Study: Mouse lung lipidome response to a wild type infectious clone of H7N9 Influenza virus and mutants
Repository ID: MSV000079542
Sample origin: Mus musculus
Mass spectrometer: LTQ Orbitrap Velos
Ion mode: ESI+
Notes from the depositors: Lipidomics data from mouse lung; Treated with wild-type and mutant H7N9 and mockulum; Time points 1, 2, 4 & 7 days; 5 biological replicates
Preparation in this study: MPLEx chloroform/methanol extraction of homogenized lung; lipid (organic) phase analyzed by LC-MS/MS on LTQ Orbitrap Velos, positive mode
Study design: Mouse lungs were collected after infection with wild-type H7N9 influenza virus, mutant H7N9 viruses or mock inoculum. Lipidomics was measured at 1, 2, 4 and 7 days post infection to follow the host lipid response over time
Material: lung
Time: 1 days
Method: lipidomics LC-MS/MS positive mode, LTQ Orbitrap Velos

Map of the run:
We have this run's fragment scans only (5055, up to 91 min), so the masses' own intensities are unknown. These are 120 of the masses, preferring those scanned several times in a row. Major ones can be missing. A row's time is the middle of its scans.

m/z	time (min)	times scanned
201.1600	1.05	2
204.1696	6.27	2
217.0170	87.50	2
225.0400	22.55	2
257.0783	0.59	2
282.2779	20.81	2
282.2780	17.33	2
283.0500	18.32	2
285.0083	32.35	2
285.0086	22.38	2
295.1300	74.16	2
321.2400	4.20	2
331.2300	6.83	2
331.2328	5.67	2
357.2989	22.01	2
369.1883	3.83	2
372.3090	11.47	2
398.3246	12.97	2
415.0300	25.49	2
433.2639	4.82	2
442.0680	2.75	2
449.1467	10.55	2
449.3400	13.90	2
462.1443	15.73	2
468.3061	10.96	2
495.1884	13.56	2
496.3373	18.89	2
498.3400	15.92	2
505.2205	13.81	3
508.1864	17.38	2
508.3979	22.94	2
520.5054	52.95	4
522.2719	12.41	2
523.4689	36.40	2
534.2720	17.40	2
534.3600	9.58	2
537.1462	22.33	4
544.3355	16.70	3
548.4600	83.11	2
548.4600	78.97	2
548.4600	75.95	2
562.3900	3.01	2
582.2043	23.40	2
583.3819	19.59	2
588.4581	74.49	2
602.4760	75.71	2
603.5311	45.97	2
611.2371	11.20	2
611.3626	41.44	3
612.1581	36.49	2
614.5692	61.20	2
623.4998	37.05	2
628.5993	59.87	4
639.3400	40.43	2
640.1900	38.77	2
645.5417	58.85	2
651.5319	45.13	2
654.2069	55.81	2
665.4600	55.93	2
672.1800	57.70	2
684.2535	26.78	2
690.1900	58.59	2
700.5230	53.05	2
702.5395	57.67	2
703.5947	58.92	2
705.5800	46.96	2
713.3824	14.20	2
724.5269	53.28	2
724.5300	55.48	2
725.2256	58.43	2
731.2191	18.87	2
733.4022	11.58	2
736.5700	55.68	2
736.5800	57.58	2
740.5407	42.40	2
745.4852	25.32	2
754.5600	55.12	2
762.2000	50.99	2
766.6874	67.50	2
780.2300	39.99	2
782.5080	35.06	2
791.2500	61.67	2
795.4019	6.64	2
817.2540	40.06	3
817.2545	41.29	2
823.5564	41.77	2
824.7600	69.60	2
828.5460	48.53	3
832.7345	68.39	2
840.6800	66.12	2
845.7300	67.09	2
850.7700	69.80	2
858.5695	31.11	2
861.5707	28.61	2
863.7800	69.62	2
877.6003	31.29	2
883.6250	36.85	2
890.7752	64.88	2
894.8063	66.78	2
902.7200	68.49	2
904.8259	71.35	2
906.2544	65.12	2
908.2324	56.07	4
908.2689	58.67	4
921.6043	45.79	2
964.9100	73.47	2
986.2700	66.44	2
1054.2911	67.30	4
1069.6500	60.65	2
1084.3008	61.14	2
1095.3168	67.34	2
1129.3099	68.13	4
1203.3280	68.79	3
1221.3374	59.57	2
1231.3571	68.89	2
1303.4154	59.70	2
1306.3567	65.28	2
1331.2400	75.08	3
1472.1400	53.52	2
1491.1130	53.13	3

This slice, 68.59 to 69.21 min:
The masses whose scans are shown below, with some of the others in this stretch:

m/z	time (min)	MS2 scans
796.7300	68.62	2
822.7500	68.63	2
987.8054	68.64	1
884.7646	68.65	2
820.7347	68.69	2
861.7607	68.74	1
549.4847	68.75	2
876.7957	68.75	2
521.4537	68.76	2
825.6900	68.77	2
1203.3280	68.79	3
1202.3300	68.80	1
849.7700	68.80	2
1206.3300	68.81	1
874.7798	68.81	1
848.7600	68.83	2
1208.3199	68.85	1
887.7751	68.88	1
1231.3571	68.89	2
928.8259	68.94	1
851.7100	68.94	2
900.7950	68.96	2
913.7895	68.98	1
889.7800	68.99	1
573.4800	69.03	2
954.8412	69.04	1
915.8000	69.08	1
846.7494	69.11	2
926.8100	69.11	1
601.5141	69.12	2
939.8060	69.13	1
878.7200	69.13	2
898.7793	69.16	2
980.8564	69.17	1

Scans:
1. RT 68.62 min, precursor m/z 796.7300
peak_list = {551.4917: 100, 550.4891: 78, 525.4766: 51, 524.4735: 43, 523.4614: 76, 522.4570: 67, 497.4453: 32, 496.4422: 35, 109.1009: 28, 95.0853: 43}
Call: By mass alone: 109.1009 C8H13+, 95.0853 C7H11+. No formula scored well. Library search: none.

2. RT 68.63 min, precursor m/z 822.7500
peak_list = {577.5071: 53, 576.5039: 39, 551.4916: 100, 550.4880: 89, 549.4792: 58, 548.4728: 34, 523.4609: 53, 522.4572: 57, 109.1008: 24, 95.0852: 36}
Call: Composition C51H100NO6+; not identified further.

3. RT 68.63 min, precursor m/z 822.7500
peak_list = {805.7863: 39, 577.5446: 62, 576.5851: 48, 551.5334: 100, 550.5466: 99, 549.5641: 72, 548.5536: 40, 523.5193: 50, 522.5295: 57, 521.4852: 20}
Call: Ion formula probably C51H100NO6+.

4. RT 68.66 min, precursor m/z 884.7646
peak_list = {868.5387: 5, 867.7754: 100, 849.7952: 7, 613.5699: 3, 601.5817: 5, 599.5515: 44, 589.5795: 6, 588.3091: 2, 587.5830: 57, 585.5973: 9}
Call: Ion formula probably C56H102NO6+.

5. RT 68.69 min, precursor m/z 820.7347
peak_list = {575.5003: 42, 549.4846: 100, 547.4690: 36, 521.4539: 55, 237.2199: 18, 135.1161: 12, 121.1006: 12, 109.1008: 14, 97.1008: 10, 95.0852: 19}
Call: Level 3: TG 48:2 | C51H94O6 | [M+NH4]+. Sum composition; the individual chains are not resolved.
Assigned peaks:
575.5003 = C37H67O4+
549.4846 = C35H65O4+
547.4690 = C35H63O4+
521.4539 = C33H61O4+
237.2199 = C16H29O+
135.1161 = C10H15+
121.1006 = C9H13+
109.1008 = C8H13+
97.1008 = C7H13+
95.0852 = C7H11+

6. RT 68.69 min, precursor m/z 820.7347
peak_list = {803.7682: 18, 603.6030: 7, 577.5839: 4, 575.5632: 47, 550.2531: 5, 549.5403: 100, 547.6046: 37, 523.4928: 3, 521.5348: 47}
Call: Ion formula probably C51H98NO6+.

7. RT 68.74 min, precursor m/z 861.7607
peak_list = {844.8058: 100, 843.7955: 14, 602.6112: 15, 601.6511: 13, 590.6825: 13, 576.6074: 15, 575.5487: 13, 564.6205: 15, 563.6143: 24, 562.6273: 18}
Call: Ion formula probably C53H101N2O6+. This ion alone may not settle the call.

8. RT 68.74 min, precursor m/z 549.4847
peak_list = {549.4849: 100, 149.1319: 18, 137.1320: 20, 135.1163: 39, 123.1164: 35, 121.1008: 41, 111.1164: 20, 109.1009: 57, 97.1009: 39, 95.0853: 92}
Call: C35H65O4+; most likely C35H66O5 as [M+H-H2O]+. No structure assigned. Class: Glycerolipids.
Assigned peaks:
549.4849 = C35H65O4+ precursor
149.1319 = C11H17+
137.1320 = C10H17+
135.1163 = C10H15+
123.1164 = C9H15+
121.1008 = C9H13+
111.1164 = C8H15+
109.1009 = C8H13+
97.1009 = C7H13+
95.0853 = C7H11+

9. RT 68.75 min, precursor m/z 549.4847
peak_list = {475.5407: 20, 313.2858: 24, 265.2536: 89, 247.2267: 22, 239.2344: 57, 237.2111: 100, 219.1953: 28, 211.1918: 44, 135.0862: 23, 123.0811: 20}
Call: Composition C35H65O4+; not identified further. A better scan would help confirm this.

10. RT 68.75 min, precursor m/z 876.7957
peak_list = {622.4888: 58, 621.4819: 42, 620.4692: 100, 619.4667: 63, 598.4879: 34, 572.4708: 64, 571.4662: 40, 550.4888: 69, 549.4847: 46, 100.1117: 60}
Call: Ion formula probably C55H106NO6+.

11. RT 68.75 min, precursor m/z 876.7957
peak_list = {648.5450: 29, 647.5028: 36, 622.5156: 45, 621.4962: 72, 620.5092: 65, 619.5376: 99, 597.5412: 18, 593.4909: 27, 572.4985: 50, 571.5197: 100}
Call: Ion formula probably C55H106NO6+.

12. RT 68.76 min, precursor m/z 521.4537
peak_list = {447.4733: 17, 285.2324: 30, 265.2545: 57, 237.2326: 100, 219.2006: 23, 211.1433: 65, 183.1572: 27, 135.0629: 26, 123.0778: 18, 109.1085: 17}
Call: Composition C33H61O4+; not identified further. A better scan would help confirm this. Much of the strong signal is not assigned to this ion.

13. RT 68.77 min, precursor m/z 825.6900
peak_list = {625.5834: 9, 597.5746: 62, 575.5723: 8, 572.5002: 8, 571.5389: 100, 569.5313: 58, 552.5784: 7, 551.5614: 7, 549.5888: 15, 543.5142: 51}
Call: Comes out with scan 5, and the two masses fit one molecule, C51H94O6, as [M+NH4]+ there and [M+Na]+ here. That would make the ion C51H94NaO6+.
Assigned peaks:
625.5834 = C41H78NaO2+
571.5389 = C37H72NaO2+
543.5142 = C37H67O2+

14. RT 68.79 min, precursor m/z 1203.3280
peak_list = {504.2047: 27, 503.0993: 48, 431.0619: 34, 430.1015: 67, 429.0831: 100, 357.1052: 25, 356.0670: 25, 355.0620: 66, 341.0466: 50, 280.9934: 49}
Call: Likely siloxane background ion. A better scan would help confirm this.

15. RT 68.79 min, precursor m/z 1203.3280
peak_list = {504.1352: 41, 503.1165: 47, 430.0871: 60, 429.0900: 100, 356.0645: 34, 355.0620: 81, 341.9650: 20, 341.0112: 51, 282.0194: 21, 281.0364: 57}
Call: Likely siloxane background ion. A better scan would help confirm this.

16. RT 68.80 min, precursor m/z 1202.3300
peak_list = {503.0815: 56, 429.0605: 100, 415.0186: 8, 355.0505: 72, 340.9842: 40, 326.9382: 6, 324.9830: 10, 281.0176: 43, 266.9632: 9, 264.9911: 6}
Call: Likely siloxane background ion. A better scan would help confirm this.

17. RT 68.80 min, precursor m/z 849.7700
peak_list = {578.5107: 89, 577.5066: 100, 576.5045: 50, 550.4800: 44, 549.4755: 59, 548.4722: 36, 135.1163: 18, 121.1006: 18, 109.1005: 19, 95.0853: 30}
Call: Ion formula probably C53H102NO6+. What was isolated is the M+1 isotope of that ion.

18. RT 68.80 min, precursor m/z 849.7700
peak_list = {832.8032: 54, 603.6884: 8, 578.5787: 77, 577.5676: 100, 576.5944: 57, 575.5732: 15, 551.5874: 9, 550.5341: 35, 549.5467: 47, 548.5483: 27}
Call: Composition C53H102NO6+; not identified further. What was isolated is the M+1 isotope of that ion.

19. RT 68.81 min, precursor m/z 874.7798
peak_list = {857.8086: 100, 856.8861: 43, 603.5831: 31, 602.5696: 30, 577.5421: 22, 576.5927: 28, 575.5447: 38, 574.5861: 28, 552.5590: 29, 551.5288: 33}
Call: Composition C55H104NO6+; not identified further. A better scan would help confirm this.

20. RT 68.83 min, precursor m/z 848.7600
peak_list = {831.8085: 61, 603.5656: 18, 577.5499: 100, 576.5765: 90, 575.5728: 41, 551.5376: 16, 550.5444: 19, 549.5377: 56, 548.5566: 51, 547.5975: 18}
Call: Ion formula probably C53H102NO6+. A better scan would help confirm this.

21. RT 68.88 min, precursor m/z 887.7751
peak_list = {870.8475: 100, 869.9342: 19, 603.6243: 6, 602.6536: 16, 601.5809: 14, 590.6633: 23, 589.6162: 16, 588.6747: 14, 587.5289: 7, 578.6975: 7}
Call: Ion formula probably C55H103N2O6+. This ion alone may not settle the call.

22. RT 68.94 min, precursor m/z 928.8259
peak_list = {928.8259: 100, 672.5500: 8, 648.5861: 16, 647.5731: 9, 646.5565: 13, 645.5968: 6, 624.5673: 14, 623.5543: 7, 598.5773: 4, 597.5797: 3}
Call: Ion formula probably C59H110NO6+.

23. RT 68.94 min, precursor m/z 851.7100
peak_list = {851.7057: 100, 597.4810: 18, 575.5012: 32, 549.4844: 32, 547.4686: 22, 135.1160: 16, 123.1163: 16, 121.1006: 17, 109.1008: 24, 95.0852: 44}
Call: C53H96NaO6+; most likely C53H96O6 as [M+Na]+. No structure assigned.
Assigned peaks:
851.7057 = C53H96NaO6+ precursor
597.4810 = C37H66NaO4+
135.1160 = C10H15+
123.1163 = C9H15+
121.1006 = C9H13+
109.1008 = C8H13+
95.0852 = C7H11+

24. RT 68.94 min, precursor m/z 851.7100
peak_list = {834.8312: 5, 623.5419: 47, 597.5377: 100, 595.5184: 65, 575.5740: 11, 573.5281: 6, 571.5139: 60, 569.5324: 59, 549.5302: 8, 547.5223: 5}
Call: Ion formula probably C53H96NaO6+. A better scan would help confirm this.

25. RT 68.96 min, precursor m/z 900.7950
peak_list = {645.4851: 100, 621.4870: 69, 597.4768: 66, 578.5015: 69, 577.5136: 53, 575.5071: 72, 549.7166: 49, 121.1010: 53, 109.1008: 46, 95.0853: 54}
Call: Composition C57H106NO6+; not identified further. Much of the strong signal is not assigned to this ion.

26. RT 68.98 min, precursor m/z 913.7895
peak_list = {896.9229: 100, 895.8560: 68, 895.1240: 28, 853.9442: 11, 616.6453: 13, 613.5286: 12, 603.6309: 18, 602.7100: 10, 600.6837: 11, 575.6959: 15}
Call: Ion formula probably C57H105N2O6+. This ion alone may not settle the call.

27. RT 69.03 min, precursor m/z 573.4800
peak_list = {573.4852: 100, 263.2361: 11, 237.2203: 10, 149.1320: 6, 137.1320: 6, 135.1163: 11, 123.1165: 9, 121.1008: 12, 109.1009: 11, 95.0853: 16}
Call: By mass alone: 149.1320 C11H17+, 137.1320 C10H17+, 135.1163 C10H15+, 123.1165 C9H15+, 121.1008 C9H13+, 109.1009 C8H13+, 95.0853 C7H11+. Ranked ion formulas (unconfirmed): C32H65N2O6+ 0.49. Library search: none.

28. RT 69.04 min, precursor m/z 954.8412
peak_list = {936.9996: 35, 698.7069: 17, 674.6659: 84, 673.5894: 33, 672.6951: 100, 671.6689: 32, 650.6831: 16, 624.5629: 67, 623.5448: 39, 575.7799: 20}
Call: Ion formula probably C61H112NO6+.

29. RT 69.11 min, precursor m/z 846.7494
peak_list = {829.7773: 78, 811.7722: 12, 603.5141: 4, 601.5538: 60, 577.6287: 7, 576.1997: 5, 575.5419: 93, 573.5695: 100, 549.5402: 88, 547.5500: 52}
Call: Composition C53H100NO6+; not identified further. A better scan would help confirm this.

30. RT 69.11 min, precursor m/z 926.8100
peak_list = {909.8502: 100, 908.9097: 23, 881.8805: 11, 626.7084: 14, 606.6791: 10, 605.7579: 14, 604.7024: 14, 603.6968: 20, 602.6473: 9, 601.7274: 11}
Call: Ion formula probably C59H108NO6+. Much of the strong signal is not assigned to this ion.

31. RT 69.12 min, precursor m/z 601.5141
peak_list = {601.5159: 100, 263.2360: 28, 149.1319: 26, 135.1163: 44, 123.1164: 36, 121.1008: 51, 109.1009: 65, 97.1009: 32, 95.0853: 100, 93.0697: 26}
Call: C39H69O4+; most likely C39H70O5 as [M+H-H2O]+. No structure assigned.
Assigned peaks:
601.5159 = C39H69O4+ precursor
263.2360 = C18H31O+
149.1319 = C11H17+
135.1163 = C10H15+
123.1164 = C9H15+
121.1008 = C9H13+
109.1009 = C8H13+
97.1009 = C7H13+
95.0853 = C7H11+
93.0697 = C7H9+

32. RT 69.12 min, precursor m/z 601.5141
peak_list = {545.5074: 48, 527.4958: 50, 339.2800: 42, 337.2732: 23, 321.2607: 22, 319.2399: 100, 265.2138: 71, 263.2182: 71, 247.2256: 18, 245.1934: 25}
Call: Ion formula probably C39H69O4+. A better scan would help confirm this.

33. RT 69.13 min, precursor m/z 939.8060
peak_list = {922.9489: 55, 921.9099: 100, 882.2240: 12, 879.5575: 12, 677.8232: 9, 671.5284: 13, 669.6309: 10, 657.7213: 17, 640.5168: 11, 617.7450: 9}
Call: Composition C59H107N2O6+; not identified further. This ion alone may not settle the call.

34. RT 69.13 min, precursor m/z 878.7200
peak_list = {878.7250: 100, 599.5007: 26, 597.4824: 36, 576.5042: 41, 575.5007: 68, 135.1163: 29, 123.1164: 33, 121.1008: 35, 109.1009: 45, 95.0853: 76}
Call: By mass alone: 135.1163 C10H15+, 123.1164 C9H15+, 121.1008 C9H13+, 109.1009 C8H13+, 95.0853 C7H11+. No formula scored well. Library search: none.

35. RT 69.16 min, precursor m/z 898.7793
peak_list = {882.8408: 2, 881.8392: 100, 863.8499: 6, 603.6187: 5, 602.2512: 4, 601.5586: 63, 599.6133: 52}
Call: Ion formula probably C57H104NO6+.
Assigned peaks:
599.6133 = C42H79O+

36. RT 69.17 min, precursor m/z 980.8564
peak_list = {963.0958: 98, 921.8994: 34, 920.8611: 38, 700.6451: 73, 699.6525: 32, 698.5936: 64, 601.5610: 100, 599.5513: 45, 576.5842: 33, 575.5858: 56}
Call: Ion formula probably C63H114NO6+.

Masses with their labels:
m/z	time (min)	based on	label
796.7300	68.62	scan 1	unlabelled
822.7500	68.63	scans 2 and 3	probably C51H100NO6+
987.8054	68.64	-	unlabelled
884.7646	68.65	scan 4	tentatively C56H102NO6+
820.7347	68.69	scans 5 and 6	TG 48:2, C51H94O6 [M+NH4]+
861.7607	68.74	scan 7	tentatively C53H101N2O6+
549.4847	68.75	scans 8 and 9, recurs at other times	probably C35H66O5 [M+H-H2O]+ (perhaps background, or a peak's tail)
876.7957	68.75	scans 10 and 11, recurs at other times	tentatively C55H106NO6+ (perhaps background, or a peak's tail)
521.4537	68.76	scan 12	probably C33H61O4+ (the spectrum may be mixed)
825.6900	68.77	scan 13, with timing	probably [M+Na]+ of the molecule that gives 820.7347 (TG 48:2)
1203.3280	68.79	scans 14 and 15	probably a siloxane background ion
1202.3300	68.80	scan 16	probably a siloxane background ion
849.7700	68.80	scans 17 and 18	perhaps an isotope peak of C53H102NO6+
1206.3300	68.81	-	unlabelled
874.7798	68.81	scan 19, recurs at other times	probably C55H104NO6+ (perhaps background, or a peak's tail)
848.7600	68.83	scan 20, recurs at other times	tentatively C53H102NO6+ (perhaps background, or a peak's tail)
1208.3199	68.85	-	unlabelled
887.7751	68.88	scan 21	tentatively C55H103N2O6+
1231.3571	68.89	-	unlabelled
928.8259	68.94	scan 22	tentatively C59H110NO6+
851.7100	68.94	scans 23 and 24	probably C53H96O6 [M+Na]+
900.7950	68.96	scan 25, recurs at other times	probably C57H106NO6+ (the spectrum may be mixed) (perhaps background, or a peak's tail)
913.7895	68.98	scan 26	tentatively C57H105N2O6+
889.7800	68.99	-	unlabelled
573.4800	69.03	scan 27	unlabelled
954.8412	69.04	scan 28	tentatively C61H112NO6+
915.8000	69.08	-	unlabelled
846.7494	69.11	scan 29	probably C53H100NO6+
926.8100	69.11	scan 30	tentatively C59H108NO6+ (the spectrum may be mixed)
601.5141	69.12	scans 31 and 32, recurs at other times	probably C39H70O5 [M+H-H2O]+ (perhaps background, or a peak's tail)
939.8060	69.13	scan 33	probably C59H107N2O6+
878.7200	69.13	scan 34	unlabelled
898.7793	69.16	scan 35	tentatively C57H104NO6+
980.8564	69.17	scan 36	tentatively C63H114NO6+

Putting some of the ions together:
- At 68.69 min, 2 masses probably come from one molecule, TG 48:2 (C51H94O6): 820.7347 [M+NH4]+ and 825.6900 [M+Na]+.